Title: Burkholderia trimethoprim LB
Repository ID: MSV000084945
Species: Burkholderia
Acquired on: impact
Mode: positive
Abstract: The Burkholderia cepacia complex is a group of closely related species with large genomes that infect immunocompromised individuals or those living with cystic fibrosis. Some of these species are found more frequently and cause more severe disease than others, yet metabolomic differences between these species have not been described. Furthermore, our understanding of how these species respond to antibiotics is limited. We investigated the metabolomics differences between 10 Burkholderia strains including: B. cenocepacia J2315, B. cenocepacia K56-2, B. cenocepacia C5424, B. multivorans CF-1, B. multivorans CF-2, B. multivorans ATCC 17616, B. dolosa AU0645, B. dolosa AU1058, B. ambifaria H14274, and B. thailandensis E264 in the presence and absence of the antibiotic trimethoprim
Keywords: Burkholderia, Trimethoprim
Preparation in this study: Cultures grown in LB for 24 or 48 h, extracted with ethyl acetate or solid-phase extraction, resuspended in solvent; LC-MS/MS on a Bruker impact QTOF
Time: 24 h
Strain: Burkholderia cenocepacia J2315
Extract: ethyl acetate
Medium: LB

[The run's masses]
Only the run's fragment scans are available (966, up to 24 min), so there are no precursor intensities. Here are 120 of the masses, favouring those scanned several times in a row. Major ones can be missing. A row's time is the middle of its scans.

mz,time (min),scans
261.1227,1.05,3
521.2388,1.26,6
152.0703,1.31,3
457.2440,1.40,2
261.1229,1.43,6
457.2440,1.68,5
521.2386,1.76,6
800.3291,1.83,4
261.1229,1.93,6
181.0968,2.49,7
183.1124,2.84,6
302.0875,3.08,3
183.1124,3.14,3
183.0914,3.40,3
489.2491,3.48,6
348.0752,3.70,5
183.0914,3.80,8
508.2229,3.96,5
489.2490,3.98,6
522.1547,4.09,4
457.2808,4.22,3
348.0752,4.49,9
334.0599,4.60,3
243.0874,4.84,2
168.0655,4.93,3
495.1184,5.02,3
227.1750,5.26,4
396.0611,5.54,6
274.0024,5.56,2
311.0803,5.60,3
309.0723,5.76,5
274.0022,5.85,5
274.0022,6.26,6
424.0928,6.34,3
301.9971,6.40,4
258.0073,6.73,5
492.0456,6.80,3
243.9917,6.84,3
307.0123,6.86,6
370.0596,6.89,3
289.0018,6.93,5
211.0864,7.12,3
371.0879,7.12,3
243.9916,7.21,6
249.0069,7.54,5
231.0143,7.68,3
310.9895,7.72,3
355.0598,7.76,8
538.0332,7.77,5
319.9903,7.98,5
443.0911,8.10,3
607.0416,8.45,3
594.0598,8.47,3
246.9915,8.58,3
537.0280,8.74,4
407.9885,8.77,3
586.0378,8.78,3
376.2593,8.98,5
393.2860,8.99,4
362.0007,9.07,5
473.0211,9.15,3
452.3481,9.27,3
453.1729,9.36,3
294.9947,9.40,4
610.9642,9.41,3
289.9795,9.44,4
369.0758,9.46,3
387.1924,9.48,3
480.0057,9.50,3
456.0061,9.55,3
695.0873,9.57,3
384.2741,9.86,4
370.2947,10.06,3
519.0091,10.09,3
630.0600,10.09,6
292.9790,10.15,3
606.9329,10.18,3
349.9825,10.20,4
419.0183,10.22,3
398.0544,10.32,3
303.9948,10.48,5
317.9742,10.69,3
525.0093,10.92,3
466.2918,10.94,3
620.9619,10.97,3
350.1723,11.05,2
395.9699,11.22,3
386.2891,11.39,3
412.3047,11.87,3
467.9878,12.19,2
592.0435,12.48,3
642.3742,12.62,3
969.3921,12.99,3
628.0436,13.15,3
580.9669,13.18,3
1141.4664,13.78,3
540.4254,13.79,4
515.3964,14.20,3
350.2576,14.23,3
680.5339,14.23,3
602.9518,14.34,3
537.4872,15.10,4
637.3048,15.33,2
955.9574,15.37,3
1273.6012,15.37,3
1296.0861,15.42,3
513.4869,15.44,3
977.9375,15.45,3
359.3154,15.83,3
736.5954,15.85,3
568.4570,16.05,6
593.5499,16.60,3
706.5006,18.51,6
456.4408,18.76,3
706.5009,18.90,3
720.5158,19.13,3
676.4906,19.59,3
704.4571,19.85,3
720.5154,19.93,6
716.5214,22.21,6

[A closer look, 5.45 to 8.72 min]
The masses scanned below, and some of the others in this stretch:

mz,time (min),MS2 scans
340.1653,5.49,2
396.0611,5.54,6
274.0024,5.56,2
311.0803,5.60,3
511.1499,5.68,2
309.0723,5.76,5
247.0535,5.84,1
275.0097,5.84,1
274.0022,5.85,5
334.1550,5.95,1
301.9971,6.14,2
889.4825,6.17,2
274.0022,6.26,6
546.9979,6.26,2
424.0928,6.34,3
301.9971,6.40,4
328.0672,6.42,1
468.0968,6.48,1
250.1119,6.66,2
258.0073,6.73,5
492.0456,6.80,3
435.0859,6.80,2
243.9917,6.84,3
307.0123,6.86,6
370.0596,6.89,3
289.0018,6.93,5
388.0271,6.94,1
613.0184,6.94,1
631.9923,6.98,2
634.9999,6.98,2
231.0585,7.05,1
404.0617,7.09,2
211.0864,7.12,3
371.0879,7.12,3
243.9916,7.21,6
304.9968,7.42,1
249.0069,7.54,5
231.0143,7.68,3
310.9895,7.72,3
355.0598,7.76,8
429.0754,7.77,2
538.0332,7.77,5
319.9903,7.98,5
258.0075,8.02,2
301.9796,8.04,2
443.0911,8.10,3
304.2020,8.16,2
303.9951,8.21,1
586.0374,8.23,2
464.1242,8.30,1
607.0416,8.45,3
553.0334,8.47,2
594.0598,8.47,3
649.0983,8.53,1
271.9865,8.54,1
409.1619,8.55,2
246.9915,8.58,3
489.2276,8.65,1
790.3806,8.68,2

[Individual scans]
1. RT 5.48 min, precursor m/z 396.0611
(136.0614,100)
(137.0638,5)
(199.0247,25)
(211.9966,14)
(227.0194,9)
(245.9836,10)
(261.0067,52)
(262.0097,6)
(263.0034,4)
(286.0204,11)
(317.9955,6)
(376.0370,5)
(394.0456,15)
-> Fragments with one fitting formula: 136.0614 C5H6N5+. Often a marker: 136.0614 (protonated adenine); isomers are possible. Tentative formulas, best first: C14H14N5O7S+ 0.10.

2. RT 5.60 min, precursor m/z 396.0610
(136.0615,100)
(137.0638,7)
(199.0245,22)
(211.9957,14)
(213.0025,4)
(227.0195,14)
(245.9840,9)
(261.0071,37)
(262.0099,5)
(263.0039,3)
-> Fragments with one fitting formula: 136.0615 C5H6N5+. Often a marker: 136.0615 (protonated adenine); isomers are possible. Tentative formulas, best first: C14H14N5O7S+ 0.10.

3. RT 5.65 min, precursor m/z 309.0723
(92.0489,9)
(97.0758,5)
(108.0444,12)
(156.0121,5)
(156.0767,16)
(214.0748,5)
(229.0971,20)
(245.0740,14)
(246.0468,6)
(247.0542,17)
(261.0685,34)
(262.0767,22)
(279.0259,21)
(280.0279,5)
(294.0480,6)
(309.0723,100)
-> Mass differences fit CH4S to 261.0685. Tentative formulas, best first: C14H17N2O2S2+ 0.70. The first would be C14H16N2O2S2 as [M+H]+. Under C14H17N2O2S2+: assigned ions: 279.0259 C12H11N2O2S2+, 261.0685 C13H13N2O2S+, 247.0542 C12H11N2O2S+, 245.0740 C13H13N2OS+, 229.0971 C13H13N2O2+, 156.0121 C6H6NO2S+, 108.0444 C6H6NO+, 97.0758 C5H9N2+, 92.0489 C6H6N+.

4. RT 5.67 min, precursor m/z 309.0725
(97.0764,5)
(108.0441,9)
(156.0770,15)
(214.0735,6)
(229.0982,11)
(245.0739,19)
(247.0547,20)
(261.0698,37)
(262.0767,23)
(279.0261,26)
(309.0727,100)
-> Mass differences fit CH4S to 261.0698. Tentative formulas, best first: C14H17N2O2S2+ 0.51. The first would be C14H16N2O2S2 as [M+H]+. Under C14H17N2O2S2+: fragment formulas: 279.0261 C12H11N2O2S2+, 261.0698 C13H13N2O2S+, 245.0739 C13H13N2OS+, 108.0441 C6H6NO+, 97.0764 C5H9N2+.

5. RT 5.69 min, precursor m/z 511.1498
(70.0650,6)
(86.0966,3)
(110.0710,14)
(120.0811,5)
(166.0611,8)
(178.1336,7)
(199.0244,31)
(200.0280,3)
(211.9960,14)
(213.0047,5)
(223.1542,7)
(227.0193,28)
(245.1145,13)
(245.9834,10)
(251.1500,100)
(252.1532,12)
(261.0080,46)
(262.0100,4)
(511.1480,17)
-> Fragments with one fitting formula: 110.0710 C5H8N3+, 70.0650 C4H8N+.

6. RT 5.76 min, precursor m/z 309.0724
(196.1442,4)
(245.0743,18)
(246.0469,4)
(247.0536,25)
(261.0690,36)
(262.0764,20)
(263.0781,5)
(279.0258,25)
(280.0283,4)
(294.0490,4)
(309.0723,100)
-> Mass differences fit CH4S to 261.0690. Tentative formulas, best first: C14H17N2O2S2+ 0.73. The first would be C14H16N2O2S2 as [M+H]+. Under C14H17N2O2S2+: fragment formulas: 279.0258 C12H11N2O2S2+, 261.0690 C13H13N2O2S+, 247.0536 C12H11N2O2S+, 245.0743 C13H13N2OS+.

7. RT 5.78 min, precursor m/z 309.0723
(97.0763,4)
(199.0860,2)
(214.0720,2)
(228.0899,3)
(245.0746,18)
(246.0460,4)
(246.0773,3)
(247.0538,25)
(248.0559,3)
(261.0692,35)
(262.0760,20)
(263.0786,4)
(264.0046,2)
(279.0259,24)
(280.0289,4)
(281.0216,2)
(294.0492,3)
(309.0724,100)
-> Mass differences fit CH4S to 261.0692. Tentative formulas, best first: C14H17N2O2S2+ 0.88. The first would be C14H16N2O2S2 as [M+H]+. Under C14H17N2O2S2+: peaks explained: 279.0259 C12H11N2O2S2+, 261.0692 C13H13N2O2S+, 247.0538 C12H11N2O2S+, 245.0746 C13H13N2OS+, 199.0860 C12H11N2O+, 97.0763 C5H9N2+.

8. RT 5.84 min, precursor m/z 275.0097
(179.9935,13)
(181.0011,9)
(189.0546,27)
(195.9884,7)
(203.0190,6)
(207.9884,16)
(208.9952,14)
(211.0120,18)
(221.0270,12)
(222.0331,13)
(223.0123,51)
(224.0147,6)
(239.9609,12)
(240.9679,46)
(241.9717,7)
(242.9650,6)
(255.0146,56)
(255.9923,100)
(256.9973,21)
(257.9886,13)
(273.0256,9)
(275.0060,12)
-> Ion formula probably C12H10ClF2OS+.
Peaks: 207.9884: C11H3ClF2+• | 208.9952: C11H4ClF2+ | 211.0120: C11H6ClF2+ (CH4OS lost) | 223.0123: C12H6ClF2+ | 240.9679: C11H4ClF2S+ | 255.9923: C12H7ClF2S+•

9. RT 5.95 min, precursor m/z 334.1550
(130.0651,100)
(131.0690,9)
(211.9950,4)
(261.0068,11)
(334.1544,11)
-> Ion C20H20N3O2+, likely [M+H]+ of C20H19N3O2; structure open.
Peaks: 130.0651: C9H8N+ | 334.1544: C20H20N3O2+ precursor

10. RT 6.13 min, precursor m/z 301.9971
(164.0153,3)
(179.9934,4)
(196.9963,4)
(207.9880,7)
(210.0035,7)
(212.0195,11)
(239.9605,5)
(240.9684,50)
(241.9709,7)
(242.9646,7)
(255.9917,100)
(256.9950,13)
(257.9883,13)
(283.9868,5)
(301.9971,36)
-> Likely metal adduct ion.

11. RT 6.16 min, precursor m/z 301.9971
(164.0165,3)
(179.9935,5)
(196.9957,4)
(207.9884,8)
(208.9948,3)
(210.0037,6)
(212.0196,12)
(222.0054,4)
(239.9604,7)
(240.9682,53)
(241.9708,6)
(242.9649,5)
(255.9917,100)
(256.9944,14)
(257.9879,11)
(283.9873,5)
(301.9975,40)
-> Likely metal adduct ion.

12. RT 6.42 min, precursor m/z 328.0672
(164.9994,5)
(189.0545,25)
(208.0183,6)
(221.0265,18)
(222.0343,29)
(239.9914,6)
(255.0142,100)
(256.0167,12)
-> Likely calcium adduct ion: CaC16H18NO2S+.

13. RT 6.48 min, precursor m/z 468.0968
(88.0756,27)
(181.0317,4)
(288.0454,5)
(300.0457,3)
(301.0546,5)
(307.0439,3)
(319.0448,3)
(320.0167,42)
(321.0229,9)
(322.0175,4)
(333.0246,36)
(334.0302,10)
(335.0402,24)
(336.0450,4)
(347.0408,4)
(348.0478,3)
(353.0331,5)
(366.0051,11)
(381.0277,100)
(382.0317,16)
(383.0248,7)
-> Fragments with one fitting formula: 88.0756 C4H10NO+. Tentative formulas, best first: C20H22NO10S+ 0.26.

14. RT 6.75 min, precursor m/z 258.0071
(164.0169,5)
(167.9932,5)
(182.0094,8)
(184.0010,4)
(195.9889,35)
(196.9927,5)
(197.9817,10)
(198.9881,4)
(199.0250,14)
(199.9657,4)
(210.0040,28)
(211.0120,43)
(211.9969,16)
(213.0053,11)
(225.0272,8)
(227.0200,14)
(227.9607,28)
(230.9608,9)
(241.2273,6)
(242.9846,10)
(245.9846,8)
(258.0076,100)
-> Ion formula probably C10H12NOS3+.
Peaks: 164.0169: C8H6NOS+ (C2H6S2 lost) | 167.9932: C7H6NS2+ (C3H6OS lost) | 182.0094: C8H8NS2+ (C2H4OS lost) | 184.0010: C8H8OS2+• | 195.9889: C8H6NOS2+ (C2H6S lost) | 199.0250: C9H11OS2+ (CHNS lost) | 199.9657: C7H6NS3+ (C3H6O lost) | 210.0040: C9H8NOS2+ (CH4S lost) | 211.0120: C9H9NOS2+• | 225.0272: C10H11NOS2+• | 227.9607: C8H6NOS3+ (C2H6 lost) | 242.9846: C9H9NOS3+• | 258.0076: C10H12NOS3+ precursor

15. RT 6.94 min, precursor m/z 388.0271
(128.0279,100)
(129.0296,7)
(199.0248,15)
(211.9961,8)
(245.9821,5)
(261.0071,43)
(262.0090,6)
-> Tentative formulas, best first: C13H14N3O7S2+ 0.39.

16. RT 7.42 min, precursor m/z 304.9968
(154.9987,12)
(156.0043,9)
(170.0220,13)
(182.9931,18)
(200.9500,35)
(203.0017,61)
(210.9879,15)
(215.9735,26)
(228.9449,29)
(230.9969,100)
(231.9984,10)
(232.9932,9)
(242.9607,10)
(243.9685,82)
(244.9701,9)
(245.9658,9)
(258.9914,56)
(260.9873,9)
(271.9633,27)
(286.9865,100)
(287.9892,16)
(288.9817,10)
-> Ion formula probably C11H13O4S3+.
Structure candidates for C11H12O4S3 [M+H]+, most likely first: CSC1=C(CC(=O)O)C(=O)C(SC)=C(SC)C1=O (in silico), p=0.12 | not listed, p=0.88
Peaks: 154.9987: C7H7S2+ (C4H6O4S lost) | 170.0220: C8H10S2+• | 182.9931: C8H7OS2+ (C3H6O3S lost) | 200.9500: C7H5OS3+ (C4H8O3 lost) | 203.0017: C8H11S3+ (C3H2O4 lost) | 210.9879: C9H7O2S2+ (C2H6O2S lost) | 215.9735: C8H8OS3+• | 228.9449: C8H5O2S3+ (C3H8O2 lost) | 230.9969: C9H11OS3+ (C2H2O3 lost) | 232.9932: C8H9O4S2+ (C3H4S lost) | 242.9607: C9H7O2S3+ (C2H6O2 lost) | 243.9685: C9H8O2S3+• | 258.9914: C10H11O2S3+ (CH2O2 lost) | 271.9633: C10H8O3S3+• | 286.9865: C11H11O3S3+ (H2O lost)

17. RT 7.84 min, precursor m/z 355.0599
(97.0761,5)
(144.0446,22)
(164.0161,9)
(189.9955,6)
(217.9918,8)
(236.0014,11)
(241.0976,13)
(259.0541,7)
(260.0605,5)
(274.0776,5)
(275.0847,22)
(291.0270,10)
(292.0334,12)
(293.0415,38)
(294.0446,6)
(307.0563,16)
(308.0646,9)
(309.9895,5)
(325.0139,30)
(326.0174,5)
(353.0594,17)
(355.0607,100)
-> Ion C15H19N2O2S3+, likely [M+H]+ of C15H18N2O2S3; structure open.
Peaks: 97.0761: C5H9N2+ | 144.0446: C9H6NO+ | 164.0161: C8H6NOS+ (C7H13NOS2 lost) | 259.0541: C13H11N2O2S+ | 260.0605: C13H12N2O2S+• | 274.0776: C14H14N2O2S+• | 275.0847: C14H15N2O2S+ (CH4S2 lost) | 292.0334: C13H12N2O2S2+• | 293.0415: C13H13N2O2S2+ (C2H6S lost) | 307.0563: C14H15N2O2S2+ (CH4S lost) | 308.0646: C14H16N2O2S2+• | 325.0139: C13H13N2O2S3+ (C2H6 lost) | 355.0607: C15H19N2O2S3+ precursor

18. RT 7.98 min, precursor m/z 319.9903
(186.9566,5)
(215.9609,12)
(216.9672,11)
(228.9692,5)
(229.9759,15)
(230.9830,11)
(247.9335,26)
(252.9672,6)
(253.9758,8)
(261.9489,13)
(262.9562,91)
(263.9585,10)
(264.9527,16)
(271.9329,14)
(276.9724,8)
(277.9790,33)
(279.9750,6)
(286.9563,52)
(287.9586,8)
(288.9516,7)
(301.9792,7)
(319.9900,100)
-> Likely inorganic or metal-containing ion.

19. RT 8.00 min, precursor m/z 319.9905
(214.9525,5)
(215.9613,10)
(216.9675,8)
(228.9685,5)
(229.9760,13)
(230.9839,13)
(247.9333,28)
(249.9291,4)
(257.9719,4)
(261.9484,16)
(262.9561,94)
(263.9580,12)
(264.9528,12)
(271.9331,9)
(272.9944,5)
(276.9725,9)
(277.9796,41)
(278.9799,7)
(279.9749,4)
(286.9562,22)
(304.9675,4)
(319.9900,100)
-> Likely inorganic or metal-containing ion.

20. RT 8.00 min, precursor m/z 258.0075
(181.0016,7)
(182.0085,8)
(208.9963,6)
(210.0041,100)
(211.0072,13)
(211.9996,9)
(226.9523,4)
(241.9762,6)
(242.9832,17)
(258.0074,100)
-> Ion formula probably C10H12NOS3+.
Structure candidates for C10H11NOS3 [M+H]+, most likely first: CSc1cc(O)c(SC)c2sc(C)nc12 (in silico), p=0.13 | not listed, p=0.87
Peaks: 182.0085: C8H8NS2+ (C2H4OS lost) | 210.0041: C9H8NOS2+ (CH4S lost) | 241.9762: C9H8NOS3+ (CH4 lost) | 242.9832: C9H9NOS3+• | 258.0074: C10H12NOS3+ precursor

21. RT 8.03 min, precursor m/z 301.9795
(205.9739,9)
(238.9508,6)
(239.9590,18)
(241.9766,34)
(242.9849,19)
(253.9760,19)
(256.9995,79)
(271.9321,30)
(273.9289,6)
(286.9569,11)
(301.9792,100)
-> Mass differences fit CH4S to 253.9760. Tentative formulas, best first: C12H10Cl2NO2S+ 0.43.

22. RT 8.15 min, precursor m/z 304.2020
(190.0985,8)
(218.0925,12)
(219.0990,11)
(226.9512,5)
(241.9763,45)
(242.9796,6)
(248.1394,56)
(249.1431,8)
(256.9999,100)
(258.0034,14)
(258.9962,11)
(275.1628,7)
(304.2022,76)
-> Ion formula C17H26N3O2+; adduct and structure open. A better scan would help confirm this. Much of the strong signal is not assigned to this ion.

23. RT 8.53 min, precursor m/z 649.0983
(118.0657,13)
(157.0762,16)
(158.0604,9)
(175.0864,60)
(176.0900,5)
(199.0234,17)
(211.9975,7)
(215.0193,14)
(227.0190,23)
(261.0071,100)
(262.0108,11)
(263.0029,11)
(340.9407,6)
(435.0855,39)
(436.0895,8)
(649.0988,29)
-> Fragments with one fitting formula: 157.0762 C10H9N2+, 118.0657 C8H8N+.

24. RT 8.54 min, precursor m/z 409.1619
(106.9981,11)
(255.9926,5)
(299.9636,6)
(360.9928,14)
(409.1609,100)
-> Ion formula C22H26NaO6+; adduct and structure open. This ion alone may not settle the call.

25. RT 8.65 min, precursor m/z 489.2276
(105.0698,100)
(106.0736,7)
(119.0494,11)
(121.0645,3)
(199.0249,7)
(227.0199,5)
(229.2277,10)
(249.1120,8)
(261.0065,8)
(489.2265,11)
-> Fragments with one fitting formula: 105.0698 C8H9+.

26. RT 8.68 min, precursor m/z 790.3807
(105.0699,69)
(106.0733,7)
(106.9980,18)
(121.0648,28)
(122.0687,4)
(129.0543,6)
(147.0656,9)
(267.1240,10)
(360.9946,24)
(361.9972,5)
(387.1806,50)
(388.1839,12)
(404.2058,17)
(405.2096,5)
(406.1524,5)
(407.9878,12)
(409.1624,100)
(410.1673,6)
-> Ion formula probably C44H56NO12+. This ion alone may not settle the call.
Peaks: 105.0699: C8H9+ | 106.9980: C2H3O5+ | 121.0648: C8H9O+ | 129.0543: C6H9O3+ | 147.0656: C6H11O4+ | 387.1806: C22H27O6+ | 404.2058: C22H30NO6+

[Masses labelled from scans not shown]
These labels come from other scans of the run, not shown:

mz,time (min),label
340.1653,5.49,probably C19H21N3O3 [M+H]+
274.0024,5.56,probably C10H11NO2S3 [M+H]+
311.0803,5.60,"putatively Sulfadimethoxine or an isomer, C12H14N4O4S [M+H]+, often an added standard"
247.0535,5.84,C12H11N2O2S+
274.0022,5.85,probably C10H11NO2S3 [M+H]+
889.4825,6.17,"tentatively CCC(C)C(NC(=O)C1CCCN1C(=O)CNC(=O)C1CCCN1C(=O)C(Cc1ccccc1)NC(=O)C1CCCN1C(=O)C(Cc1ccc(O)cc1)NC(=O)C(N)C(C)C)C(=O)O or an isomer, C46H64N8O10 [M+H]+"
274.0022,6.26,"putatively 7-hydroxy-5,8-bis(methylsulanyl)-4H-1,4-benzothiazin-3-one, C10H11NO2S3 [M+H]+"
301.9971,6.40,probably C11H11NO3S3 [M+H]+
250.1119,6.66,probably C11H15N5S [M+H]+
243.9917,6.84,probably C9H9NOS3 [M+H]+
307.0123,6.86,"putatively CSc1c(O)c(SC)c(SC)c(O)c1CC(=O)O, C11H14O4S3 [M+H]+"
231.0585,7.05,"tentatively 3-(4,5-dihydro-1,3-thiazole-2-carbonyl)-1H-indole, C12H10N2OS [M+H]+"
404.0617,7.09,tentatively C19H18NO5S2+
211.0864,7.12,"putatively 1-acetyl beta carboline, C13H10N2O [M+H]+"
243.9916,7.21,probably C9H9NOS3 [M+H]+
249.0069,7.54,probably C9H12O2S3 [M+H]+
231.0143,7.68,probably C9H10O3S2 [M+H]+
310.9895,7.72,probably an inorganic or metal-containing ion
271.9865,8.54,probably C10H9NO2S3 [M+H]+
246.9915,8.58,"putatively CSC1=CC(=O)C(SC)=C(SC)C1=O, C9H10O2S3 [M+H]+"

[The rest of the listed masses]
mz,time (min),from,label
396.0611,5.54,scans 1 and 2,unassigned
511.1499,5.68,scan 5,unassigned
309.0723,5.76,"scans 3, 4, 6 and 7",unassigned
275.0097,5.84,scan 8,tentatively C12H10ClF2OS+
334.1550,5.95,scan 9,probably C20H19N3O2 [M+H]+
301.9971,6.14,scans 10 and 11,probably a metal adduct ion
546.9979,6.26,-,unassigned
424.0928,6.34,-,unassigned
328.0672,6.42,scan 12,probably a calcium adduct ion
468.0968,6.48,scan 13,unassigned
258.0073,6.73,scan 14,tentatively C10H12NOS3+
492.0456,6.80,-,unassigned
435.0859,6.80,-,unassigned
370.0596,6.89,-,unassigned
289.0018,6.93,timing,probably [M+H-H2O]+ of the molecule that gives 307.0123 (putatively CSc1c(O)c(SC)c(SC)c(O)c1CC(=O)O)
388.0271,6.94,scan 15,unassigned
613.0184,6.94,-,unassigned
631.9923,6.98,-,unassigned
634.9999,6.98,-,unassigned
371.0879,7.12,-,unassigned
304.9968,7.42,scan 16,tentatively C11H13O4S3+
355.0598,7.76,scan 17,probably C15H18N2O2S3 [M+H]+
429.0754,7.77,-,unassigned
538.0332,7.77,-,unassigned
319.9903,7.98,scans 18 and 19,probably an inorganic or metal-containing ion
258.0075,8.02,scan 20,tentatively C10H12NOS3+
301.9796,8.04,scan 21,unassigned
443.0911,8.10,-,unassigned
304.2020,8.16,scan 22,probably C17H26N3O2+ (the spectrum may be mixed)
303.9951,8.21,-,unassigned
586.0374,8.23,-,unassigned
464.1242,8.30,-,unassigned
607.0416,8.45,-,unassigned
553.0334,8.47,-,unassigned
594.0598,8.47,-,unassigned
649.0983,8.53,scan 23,unassigned
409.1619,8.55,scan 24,probably C22H26NaO6+
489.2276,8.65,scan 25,unassigned
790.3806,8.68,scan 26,tentatively C44H56NO12+

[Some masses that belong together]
- At 6.86 min, 2 masses probably come from one molecule, putatively CSc1c(O)c(SC)c(SC)c(O)c1CC(=O)O (C11H14O4S3): 307.0123 [M+H]+ and 289.0018 [M+H-H2O]+.